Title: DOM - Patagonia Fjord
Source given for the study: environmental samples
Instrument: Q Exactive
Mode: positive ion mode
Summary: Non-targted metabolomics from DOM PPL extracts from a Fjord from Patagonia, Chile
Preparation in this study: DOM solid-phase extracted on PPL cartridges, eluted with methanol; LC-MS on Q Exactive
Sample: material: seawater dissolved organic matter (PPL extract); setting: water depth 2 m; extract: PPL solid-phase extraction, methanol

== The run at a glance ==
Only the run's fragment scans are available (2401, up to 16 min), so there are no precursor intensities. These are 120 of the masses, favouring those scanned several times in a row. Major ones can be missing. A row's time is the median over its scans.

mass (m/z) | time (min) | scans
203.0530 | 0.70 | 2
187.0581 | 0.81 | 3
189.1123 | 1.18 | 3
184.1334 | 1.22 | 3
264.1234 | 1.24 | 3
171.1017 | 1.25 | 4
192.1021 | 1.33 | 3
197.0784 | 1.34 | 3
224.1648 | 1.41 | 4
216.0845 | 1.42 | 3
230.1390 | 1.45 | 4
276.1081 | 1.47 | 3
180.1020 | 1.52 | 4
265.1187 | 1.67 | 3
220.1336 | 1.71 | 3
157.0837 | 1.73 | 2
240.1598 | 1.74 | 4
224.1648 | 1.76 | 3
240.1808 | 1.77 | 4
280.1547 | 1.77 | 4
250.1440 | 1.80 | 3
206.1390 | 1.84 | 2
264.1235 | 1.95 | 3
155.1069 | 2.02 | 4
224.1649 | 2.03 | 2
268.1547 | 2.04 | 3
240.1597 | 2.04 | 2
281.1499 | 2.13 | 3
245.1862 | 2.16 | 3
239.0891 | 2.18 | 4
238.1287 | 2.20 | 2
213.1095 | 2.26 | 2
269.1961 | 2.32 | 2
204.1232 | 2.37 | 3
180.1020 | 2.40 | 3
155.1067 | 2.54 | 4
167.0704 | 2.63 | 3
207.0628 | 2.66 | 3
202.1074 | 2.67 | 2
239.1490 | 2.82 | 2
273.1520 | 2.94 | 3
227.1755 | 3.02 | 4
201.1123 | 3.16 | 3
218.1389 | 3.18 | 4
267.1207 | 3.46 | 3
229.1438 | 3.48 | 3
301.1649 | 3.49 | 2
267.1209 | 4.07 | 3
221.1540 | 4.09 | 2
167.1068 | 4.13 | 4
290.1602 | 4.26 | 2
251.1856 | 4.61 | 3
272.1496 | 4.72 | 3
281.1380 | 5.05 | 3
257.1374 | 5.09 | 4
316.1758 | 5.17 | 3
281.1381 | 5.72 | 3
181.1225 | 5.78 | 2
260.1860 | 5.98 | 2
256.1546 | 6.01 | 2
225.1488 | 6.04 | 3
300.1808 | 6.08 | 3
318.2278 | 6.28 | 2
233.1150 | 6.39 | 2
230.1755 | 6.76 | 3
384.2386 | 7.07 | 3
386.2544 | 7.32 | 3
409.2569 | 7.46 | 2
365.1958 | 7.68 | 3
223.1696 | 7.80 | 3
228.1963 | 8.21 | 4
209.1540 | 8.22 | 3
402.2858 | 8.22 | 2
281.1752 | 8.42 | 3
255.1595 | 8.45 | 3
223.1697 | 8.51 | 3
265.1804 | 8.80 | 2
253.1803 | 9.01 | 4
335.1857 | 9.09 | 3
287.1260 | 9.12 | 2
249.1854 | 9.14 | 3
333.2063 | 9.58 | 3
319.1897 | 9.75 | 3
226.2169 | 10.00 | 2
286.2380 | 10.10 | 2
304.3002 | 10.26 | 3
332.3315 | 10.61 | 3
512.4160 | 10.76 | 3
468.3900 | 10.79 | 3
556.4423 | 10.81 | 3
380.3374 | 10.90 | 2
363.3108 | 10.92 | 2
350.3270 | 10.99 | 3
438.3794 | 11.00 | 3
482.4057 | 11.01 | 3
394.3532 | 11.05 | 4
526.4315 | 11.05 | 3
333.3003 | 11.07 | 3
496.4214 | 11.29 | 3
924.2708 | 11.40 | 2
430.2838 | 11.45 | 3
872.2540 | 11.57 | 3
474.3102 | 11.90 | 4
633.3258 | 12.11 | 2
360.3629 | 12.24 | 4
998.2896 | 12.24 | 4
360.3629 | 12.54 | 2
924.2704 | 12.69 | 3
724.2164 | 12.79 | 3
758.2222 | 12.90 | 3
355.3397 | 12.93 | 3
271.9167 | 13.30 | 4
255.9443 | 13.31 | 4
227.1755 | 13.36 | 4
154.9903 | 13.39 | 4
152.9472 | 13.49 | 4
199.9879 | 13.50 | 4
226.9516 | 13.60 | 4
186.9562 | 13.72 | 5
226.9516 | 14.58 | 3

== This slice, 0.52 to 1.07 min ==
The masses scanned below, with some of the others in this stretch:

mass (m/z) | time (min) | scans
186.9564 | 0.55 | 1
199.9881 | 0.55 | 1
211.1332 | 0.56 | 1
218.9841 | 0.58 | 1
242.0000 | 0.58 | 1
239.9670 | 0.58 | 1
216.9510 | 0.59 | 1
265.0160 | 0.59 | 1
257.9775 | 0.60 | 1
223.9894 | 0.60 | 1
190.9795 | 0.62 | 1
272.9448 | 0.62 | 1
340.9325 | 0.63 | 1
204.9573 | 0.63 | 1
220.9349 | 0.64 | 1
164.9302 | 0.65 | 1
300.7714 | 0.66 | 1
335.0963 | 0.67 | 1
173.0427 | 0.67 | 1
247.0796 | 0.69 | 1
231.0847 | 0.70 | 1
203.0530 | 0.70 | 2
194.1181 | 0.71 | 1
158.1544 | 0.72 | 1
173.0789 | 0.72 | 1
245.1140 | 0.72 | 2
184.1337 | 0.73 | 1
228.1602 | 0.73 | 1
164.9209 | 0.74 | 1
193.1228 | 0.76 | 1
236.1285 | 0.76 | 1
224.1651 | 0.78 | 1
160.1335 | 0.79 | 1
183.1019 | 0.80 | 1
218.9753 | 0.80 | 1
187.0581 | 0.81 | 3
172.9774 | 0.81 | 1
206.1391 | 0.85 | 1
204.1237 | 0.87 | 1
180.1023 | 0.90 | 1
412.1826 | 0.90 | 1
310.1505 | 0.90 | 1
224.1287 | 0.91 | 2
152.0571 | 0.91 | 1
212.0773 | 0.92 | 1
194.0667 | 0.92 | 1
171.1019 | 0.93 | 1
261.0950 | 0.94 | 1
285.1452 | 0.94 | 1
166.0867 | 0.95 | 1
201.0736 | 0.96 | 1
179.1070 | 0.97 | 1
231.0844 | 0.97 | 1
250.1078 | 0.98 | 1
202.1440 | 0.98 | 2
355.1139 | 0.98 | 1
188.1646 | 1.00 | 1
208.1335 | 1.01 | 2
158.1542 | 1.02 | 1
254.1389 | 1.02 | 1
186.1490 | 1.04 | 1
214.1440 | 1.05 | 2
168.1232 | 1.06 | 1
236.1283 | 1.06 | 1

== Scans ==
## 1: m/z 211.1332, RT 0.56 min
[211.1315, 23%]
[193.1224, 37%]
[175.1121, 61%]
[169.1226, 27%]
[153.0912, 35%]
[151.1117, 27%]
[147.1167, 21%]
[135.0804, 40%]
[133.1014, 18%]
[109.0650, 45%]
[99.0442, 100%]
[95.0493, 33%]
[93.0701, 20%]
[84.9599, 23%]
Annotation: Ion formula C12H19O3+; adduct and structure open.
Peak formulas, by exact mass: 93.0701 C7H9+; 95.0493 C6H7O+; 99.0442 C5H7O2+; 109.0650 C7H9O+; 147.1167 C11H15+; 151.1117 C10H15O+; 153.0912 C9H13O2+; 169.1226 C10H17O2+; 175.1121 C12H15O+; 193.1224 C12H17O2+; 211.1315 C12H19O3+ (precursor)

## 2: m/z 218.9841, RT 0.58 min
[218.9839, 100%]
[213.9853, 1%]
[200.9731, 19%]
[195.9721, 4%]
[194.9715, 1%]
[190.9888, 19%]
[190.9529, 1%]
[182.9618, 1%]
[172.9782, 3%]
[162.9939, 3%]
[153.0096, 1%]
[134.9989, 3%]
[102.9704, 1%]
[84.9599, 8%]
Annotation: Likely inorganic or metal-containing ion.

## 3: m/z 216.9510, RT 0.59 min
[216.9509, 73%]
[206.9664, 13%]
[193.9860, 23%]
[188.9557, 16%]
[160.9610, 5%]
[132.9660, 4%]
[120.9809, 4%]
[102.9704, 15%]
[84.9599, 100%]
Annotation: Likely inorganic or metal-containing ion.

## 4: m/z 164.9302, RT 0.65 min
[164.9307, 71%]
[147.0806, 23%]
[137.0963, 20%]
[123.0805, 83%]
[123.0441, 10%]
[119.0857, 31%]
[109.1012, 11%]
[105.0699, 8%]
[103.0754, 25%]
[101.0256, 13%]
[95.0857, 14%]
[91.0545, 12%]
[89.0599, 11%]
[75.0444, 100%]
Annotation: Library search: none. No formula scored well.

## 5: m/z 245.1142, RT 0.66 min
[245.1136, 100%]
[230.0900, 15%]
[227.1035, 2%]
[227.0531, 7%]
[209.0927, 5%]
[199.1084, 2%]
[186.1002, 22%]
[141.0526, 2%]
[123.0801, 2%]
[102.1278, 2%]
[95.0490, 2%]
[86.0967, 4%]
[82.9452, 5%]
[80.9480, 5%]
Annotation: Tentative composition C10H17N2O5+. This scan alone may not settle the call.
Peak formulas, by exact mass: 86.0967 C5H12N+; 95.0490 C6H7O+; 199.1084 C9H15N2O3+; 209.0927 C10H13N2O3+; 227.1035 C10H15N2O4+; 230.0900 C9H14N2O5+•; 245.1136 C10H17N2O5+ (precursor)
Possible structures for C10H16N2O5 [M+H]+ (probability): Palythine, COC1=C(NCC(=O)O)CC(O)(CO)CC1=N: 42%; none of these: 58%

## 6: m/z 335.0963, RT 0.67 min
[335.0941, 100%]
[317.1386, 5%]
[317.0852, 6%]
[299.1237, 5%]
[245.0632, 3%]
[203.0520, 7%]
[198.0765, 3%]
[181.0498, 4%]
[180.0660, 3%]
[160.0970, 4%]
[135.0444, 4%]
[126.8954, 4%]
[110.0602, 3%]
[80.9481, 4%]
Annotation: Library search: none. No formula scored well. Losses from the precursor: H2O to 317.0852. By mass alone: 160.0970 C7H14NO3+, 110.0602 C6H8NO+.

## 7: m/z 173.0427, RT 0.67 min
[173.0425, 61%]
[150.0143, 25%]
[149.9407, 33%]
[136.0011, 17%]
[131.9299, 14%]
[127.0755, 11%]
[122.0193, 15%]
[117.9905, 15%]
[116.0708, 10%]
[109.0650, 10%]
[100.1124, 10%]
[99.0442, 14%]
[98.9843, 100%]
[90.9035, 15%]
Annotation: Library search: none. No formula scored well. By mass alone: 99.0442 C5H7O2+.

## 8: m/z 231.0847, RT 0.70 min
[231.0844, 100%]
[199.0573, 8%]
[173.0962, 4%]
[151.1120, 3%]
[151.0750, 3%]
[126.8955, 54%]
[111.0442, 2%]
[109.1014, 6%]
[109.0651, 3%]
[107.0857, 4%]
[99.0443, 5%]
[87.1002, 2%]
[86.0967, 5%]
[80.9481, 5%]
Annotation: Tentative composition C8H16NaO6+. This spectrum alone may not be enough to confirm it.

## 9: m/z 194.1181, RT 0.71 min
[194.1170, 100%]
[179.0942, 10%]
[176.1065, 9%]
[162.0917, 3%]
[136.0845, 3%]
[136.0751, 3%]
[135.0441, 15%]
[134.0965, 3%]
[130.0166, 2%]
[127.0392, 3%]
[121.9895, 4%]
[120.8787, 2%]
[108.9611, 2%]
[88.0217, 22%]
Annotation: Likely formula C11H15NO2 ([M+H]+, ion C11H16NO2+).
Peak formulas, by exact mass: 134.0965 C9H12N+; 135.0441 C8H7O2+; 136.0751 C8H10NO+; 162.0917 C10H12NO+; 176.1065 C11H14NO+; 179.0942 C10H13NO2+•; 194.1170 C11H16NO2+ (precursor)

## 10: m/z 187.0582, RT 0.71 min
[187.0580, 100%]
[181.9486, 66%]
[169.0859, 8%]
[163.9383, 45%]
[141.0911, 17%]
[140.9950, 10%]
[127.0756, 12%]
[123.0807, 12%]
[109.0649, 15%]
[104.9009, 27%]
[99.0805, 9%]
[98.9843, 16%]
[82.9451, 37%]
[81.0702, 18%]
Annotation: Tentative composition C6H12NaO5+. Much of the strong signal is not assigned to this ion.

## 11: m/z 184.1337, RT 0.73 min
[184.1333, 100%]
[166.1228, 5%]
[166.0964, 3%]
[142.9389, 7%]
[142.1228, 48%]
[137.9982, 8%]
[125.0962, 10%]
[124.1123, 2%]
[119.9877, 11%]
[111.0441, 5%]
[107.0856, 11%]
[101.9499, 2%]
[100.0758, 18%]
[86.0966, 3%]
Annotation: Ion formula C10H18NO2+; adduct and structure open.
Peak formulas, by exact mass: 86.0966 C5H12N+; 100.0758 C5H10NO+; 107.0856 C8H11+; 111.0441 C6H7O2+; 124.1123 C8H14N+; 125.0962 C8H13O+; 142.1228 C8H16NO+; 166.1228 C10H16NO+; 184.1333 C10H18NO2+ (precursor)

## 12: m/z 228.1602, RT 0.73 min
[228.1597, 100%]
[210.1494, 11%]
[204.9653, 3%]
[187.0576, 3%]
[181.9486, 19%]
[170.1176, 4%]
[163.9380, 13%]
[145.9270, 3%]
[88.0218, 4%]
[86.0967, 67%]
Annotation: Tentative composition C12H22NO3+. This spectrum alone may not be enough to confirm it.
Peak formulas, by exact mass: 86.0967 C5H12N+; 170.1176 C9H16NO2+; 210.1494 C12H20NO2+; 228.1597 C12H22NO3+ (precursor)

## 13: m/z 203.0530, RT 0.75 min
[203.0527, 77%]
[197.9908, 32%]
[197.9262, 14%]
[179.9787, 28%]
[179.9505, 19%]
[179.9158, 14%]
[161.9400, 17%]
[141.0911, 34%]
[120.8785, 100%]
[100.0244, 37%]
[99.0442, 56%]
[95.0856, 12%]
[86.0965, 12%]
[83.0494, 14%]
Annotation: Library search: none. No formula scored well.

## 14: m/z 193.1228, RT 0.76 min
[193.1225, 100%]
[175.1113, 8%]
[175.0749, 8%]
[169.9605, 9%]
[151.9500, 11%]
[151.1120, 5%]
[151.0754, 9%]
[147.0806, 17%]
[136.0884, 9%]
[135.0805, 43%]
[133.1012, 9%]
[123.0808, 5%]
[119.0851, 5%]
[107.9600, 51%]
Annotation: Ion formula C12H17O2+; adduct and structure open.
Peak formulas, by exact mass: 119.0851 C9H11+; 136.0884 C9H12O+•; 147.0806 C10H11O+; 151.0754 C9H11O2+; 151.1120 C10H15O+; 175.1113 C12H15O+; 193.1225 C12H17O2+ (precursor)

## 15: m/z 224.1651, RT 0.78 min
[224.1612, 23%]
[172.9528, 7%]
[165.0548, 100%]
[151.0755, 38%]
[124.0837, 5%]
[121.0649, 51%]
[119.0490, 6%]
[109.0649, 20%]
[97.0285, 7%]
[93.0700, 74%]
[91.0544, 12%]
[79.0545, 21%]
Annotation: Ion formula C13H22NO2+; adduct and structure open.
Peak formulas, by exact mass: 79.0545 C6H7+; 91.0544 C7H7+; 93.0700 C7H9+; 97.0285 C5H5O2+; 109.0649 C7H9O+; 119.0490 C8H7O+; 121.0649 C8H9O+; 151.0755 C9H11O2+

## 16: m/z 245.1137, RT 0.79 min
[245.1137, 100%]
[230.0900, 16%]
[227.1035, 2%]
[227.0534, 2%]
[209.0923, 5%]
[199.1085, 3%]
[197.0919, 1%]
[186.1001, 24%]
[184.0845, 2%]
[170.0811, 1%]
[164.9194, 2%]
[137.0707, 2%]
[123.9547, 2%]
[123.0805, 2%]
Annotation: Likely Palythine, COC1=C(NCC(=O)O)CC(O)(CO)CC1=N (C10H16N2O5, [M+H]+). Likely class: Carboxylic acids and derivatives.
Peak formulas, by exact mass: 137.0707 C7H9N2O+; 170.0811 C8H12NO3+ from *C1=C(OC)C(=N)CC(O)(CO)C1; 197.0919 C9H13N2O3+; 199.1085 C9H15N2O3+; 209.0923 C10H13N2O3+; 227.1035 C10H15N2O4+; 230.0900 C9H14N2O5+•; 245.1137 C10H17N2O5+ (precursor)
Possible structures for C10H16N2O5 [M+H]+ (probability): Palythine, COC1=C(NCC(=O)O)CC(O)(CO)CC1=N: 77%; none of these: 23%

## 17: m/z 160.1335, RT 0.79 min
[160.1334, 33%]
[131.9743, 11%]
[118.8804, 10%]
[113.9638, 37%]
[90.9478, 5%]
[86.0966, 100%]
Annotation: Ion formula C8H18NO2+; adduct and structure open.
Peak formulas, by exact mass: 86.0966 C5H12N+; 160.1334 C8H18NO2+ (precursor)

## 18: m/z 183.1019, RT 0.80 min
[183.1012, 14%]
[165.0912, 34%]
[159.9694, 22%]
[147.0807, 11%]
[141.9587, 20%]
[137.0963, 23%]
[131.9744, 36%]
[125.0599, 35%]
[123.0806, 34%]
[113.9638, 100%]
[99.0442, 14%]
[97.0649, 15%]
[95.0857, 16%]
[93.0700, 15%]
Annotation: Likely formula C10H14O3 ([M+H]+, ion C10H15O3+).
Peak formulas, by exact mass: 93.0700 C7H9+; 95.0857 C7H11+; 97.0649 C6H9O+; 99.0442 C5H7O2+; 125.0599 C7H9O2+; 137.0963 C9H13O+; 147.0807 C10H11O+; 165.0912 C10H13O2+; 183.1012 C10H15O3+ (precursor)

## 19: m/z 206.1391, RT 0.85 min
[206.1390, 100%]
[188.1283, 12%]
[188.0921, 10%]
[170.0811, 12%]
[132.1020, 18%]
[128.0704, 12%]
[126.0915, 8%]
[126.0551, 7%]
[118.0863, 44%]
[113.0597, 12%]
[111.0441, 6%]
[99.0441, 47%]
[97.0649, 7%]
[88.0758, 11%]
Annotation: Ion formula C9H20NO4+; adduct and structure open.
Peak formulas, by exact mass: 88.0758 C4H10NO+; 97.0649 C6H9O+; 99.0441 C5H7O2+; 111.0441 C6H7O2+; 113.0597 C6H9O2+; 118.0863 C5H12NO2+; 126.0551 C6H8NO2+; 126.0915 C7H12NO+; 128.0704 C6H10NO2+; 132.1020 C6H14NO2+; 188.1283 C9H18NO3+; 206.1390 C9H20NO4+ (precursor)

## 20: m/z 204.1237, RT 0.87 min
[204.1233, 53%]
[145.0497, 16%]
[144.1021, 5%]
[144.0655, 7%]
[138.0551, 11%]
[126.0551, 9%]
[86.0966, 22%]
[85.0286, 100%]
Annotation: C9H18NO4, seen as [M]+; assigned to Acetylcarnitine, CC(=O)OC(CC(=O)O)C[N+](C)(C)C.
Peak formulas, by exact mass: 85.0286 C4H5O2+ acylcarnitine marker; 86.0966 C5H12N+; 126.0551 C6H8NO2+; 138.0551 C7H8NO2+; 144.0655 C6H10NO3+; 144.1021 C7H14NO2+; 145.0497 C6H9O4+ from *CC(CC(=O)O)OC(C)=O; 204.1233 C9H18NO4+ (precursor)
Possible structures for C9H18NO4 [M]+ (probability): Acetylcarnitine, CC(=O)OC(CC(=O)O)C[N+](C)(C)C: 93%; none of these: 7%

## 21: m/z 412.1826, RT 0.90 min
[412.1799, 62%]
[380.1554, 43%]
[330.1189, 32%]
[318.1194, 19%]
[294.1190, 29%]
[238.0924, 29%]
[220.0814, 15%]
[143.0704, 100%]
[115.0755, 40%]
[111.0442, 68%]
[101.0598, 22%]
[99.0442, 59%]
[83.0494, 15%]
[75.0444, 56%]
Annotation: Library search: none. Formula candidates: C16H30NO11+ 0.59. If C16H30NO11+: assigned ions: 380.1554 C15H26NO10+, 330.1189 C14H20NO8+, 318.1194 C13H20NO8+, 294.1190 C11H20NO8+, 238.0924 C8H16NO7+, 220.0814 C8H14NO6+, 143.0704 C7H11O3+, 115.0755 C6H11O2+, 111.0442 C6H7O2+, 101.0598 C5H9O2+, 99.0442 C5H7O2+, 83.0494 C5H7O+, 75.0444 C3H7O2+. Losses from the precursor: CH4O to 380.1554.

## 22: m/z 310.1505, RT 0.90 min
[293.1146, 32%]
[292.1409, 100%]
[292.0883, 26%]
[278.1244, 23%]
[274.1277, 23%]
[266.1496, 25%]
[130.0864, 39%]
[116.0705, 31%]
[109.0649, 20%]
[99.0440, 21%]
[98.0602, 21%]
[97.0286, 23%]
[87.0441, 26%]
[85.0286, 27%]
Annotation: Likely formula C12H23NO8 ([M+H]+, ion C12H24NO8+). This scan alone may not settle the call.
Peak formulas, by exact mass: 85.0286 C4H5O2+; 87.0441 C4H7O2+; 97.0286 C5H5O2+; 98.0602 C5H8NO+; 99.0440 C5H7O2+; 109.0649 C7H9O+; 116.0705 C5H10NO2+; 130.0864 C6H12NO2+; 274.1277 C12H20NO6+; 278.1244 C11H20NO7+

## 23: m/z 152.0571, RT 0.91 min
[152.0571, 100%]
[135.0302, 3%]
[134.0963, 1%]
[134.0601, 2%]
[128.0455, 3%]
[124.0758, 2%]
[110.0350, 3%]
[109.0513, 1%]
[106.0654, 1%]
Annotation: Ion formula C5H6N5O+; adduct and structure open.

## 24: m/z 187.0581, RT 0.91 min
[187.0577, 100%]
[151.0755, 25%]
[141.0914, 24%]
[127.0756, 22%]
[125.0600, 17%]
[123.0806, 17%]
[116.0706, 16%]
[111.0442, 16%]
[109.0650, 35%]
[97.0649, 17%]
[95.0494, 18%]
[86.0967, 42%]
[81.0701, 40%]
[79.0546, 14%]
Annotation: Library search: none. No formula scored well.

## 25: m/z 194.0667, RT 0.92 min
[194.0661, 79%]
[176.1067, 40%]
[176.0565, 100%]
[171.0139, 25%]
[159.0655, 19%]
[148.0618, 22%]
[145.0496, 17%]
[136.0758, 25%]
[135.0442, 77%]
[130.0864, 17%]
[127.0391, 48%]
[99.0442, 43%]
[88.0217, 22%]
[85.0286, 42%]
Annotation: Tentative composition C6H12NO6+.

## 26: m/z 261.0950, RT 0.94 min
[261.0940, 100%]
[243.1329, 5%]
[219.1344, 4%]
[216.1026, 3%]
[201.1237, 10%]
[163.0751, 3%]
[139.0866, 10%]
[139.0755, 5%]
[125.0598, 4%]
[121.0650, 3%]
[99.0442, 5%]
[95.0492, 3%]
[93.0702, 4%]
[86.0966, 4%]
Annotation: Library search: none. No formula scored well. By mass alone: 139.0866 C7H11N2O+, 139.0755 C8H11O2+, 125.0598 C7H9O2+, 121.0650 C8H9O+, 99.0442 C5H7O2+, 95.0492 C6H7O+, 93.0702 C7H9+, 86.0966 C5H12N+.

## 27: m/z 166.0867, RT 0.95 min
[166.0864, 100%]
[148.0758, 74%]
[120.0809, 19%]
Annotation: Likely formula C9H11NO2 ([M+H]+, ion C9H12NO2+).
Peak formulas, by exact mass: 120.0809 C8H10N+; 148.0758 C9H10NO+; 166.0864 C9H12NO2+ (precursor)

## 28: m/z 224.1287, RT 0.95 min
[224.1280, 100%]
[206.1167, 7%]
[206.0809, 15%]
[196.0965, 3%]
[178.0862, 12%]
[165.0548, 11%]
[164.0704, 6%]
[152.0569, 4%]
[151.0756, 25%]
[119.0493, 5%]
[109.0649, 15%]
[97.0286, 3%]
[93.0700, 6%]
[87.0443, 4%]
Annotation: Ion formula C12H18NO3+; adduct and structure open.
Peak formulas, by exact mass: 87.0443 C4H7O2+; 93.0700 C7H9+; 97.0286 C5H5O2+; 109.0649 C7H9O+; 119.0493 C8H7O+; 151.0756 C9H11O2+; 164.0704 C9H10NO2+; 165.0548 C9H9O3+; 178.0862 C10H12NO2+; 196.0965 C10H14NO3+; 206.1167 C12H16NO2+; 224.1280 C12H18NO3+ (precursor)

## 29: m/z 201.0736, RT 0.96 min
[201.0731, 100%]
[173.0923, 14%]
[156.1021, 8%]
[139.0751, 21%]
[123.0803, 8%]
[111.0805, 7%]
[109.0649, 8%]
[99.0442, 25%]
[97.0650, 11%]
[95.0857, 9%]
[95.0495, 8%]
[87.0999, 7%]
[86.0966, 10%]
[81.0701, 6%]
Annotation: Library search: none. No formula scored well.

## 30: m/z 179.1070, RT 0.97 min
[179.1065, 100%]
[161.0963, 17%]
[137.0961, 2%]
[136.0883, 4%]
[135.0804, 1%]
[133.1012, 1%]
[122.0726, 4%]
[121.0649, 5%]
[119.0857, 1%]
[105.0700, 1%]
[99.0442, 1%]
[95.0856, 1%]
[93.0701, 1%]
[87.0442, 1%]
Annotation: Ion formula C11H15O2+; adduct and structure open.
Peak formulas, by exact mass: 87.0442 C4H7O2+; 93.0701 C7H9+; 95.0856 C7H11+; 99.0442 C5H7O2+; 105.0700 C8H9+; 119.0857 C9H11+; 121.0649 C8H9O+; 122.0726 C8H10O+•; 136.0883 C9H12O+•; 137.0961 C9H13O+; 161.0963 C11H13O+; 179.1065 C11H15O2+ (precursor)

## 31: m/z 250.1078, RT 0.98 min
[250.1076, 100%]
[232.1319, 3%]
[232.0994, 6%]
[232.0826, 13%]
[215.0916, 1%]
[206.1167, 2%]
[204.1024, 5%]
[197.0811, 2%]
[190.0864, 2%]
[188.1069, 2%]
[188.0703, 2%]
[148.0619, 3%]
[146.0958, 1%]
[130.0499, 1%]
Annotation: Tentative composition C13H16NO4+.

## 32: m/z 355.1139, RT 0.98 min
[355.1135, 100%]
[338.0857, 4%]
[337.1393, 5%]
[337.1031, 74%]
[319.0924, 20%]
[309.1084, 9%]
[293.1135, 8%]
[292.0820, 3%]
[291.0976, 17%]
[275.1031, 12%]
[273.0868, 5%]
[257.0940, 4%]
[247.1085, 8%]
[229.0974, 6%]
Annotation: Likely formula C15H18N2O8 ([M+H]+, ion C15H19N2O8+).
Peak formulas, by exact mass: 229.0974 C13H13N2O2+; 247.1085 C13H15N2O3+; 273.0868 C14H13N2O4+; 275.1031 C14H15N2O4+; 291.0976 C14H15N2O5+; 292.0820 C14H14NO6+; 293.1135 C14H17N2O5+; 309.1084 C14H17N2O6+; 319.0924 C15H15N2O6+; 337.1031 C15H17N2O7+; 355.1135 C15H19N2O8+ (precursor)
Possible structures for C15H18N2O8 [M+H]+ (probability): O=C(O)CCCC(NC=CC1=CC(C(=O)O)=NC(C(=O)O)C1)C(=O)O (in silico): 8%; Nc1c(CC(=O)O)c(N)c(CC(=O)O)c(CC(=O)O)c1CCC(=O)O: 4%; Nc1c(CCC(=O)O)c(CC(=O)O)c(N)c(CC(=O)O)c1CC(=O)O: 3%; none of these: 85%

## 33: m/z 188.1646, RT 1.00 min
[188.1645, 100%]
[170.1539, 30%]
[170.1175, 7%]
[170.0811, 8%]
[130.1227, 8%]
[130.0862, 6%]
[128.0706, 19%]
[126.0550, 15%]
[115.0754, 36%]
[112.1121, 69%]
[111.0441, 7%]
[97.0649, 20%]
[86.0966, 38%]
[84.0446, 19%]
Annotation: Ion formula C10H22NO2+; adduct and structure open.
Peak formulas, by exact mass: 84.0446 C4H6NO+; 86.0966 C5H12N+; 97.0649 C6H9O+; 112.1121 C7H14N+; 115.0754 C6H11O2+; 130.0862 C6H12NO2+; 130.1227 C7H16NO+; 170.1539 C10H20NO+; 188.1645 C10H22NO2+ (precursor)

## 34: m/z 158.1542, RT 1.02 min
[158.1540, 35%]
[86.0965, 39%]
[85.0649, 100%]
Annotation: Likely formula C9H19NO ([M+H]+, ion C9H20NO+).
Peak formulas, by exact mass: 85.0649 C5H9O+; 86.0965 C5H12N+; 158.1540 C9H20NO+ (precursor)
Possible structures for C9H19NO [M+H]+ (probability): 5-(diethylamino)pentan-2-one, CCN(CC)CCCC(C)=O: 24%; none of these: 76%

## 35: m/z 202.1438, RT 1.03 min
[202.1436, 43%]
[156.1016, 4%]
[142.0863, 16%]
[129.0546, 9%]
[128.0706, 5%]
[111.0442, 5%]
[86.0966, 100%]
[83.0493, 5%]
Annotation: Ion formula C10H20NO3+; adduct and structure open.
Peak formulas, by exact mass: 83.0493 C5H7O+; 86.0966 C5H12N+; 111.0442 C6H7O2+; 128.0706 C6H10NO2+; 129.0546 C6H9O3+; 142.0863 C7H12NO2+; 156.1016 C8H14NO2+; 202.1436 C10H20NO3+ (precursor)

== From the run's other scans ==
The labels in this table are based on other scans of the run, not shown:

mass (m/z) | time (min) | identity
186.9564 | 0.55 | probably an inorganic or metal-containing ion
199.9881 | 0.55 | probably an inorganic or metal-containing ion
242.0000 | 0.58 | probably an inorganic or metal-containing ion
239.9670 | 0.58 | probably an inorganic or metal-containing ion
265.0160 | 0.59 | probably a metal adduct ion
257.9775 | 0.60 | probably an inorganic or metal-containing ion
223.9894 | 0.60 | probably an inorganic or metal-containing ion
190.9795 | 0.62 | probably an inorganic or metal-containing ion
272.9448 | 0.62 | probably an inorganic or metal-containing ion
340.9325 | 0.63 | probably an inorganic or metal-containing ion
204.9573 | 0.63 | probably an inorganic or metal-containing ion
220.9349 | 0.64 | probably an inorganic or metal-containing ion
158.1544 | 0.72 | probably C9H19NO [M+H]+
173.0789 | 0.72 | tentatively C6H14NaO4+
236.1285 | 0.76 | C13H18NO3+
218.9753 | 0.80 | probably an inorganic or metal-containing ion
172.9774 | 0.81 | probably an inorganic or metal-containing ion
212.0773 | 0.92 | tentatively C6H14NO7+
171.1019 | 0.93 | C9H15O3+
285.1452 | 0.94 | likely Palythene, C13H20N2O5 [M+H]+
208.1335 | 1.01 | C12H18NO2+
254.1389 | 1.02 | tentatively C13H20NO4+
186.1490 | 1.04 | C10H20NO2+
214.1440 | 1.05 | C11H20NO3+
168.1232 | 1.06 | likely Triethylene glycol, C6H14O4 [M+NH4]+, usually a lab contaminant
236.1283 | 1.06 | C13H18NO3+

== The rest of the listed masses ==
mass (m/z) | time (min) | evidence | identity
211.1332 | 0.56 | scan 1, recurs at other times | C12H19O3+ (perhaps background, or a peak's tail)
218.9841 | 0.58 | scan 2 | probably an inorganic or metal-containing ion
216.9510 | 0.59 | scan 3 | probably an inorganic or metal-containing ion
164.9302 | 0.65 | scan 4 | unassigned
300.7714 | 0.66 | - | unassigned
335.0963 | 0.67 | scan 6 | unassigned
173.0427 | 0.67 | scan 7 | unassigned
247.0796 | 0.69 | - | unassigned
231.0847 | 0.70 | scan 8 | tentatively C8H16NaO6+
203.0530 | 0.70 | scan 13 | unassigned
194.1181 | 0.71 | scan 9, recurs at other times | probably C11H15NO2 [M+H]+ (perhaps background, or a peak's tail)
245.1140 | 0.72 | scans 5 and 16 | likely Palythine, C10H16N2O5 [M+H]+
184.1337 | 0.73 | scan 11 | C10H18NO2+
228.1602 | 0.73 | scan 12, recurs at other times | tentatively C12H22NO3+ (perhaps background, or a peak's tail)
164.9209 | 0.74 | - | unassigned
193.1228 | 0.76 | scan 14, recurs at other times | C12H17O2+ (perhaps background, or a peak's tail)
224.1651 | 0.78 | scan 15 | C13H22NO2+
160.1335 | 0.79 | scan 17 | C8H18NO2+
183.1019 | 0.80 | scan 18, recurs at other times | probably C10H14O3 [M+H]+ (perhaps background, or a peak's tail)
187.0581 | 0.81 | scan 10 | tentatively C6H12NaO5+ (the spectrum may be mixed)
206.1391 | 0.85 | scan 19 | C9H20NO4+
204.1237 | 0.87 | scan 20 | Acetylcarnitine, C9H18NO4 [M]+
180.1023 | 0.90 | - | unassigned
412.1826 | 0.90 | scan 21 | unassigned
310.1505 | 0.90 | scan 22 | probably C12H23NO8 [M+H]+
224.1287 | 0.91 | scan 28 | C12H18NO3+
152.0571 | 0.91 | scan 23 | probably C5H6N5O+
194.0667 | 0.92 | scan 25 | tentatively C6H12NO6+
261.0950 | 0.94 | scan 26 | unassigned
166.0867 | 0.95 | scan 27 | probably C9H11NO2 [M+H]+
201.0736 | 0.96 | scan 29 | unassigned
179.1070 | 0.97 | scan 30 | C11H15O2+
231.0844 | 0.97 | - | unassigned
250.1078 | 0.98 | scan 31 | tentatively C13H16NO4+
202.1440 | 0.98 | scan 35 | C10H20NO3+
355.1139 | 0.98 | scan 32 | probably C15H18N2O8 [M+H]+
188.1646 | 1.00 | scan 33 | C10H22NO2+
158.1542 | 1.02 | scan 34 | probably C9H19NO [M+H]+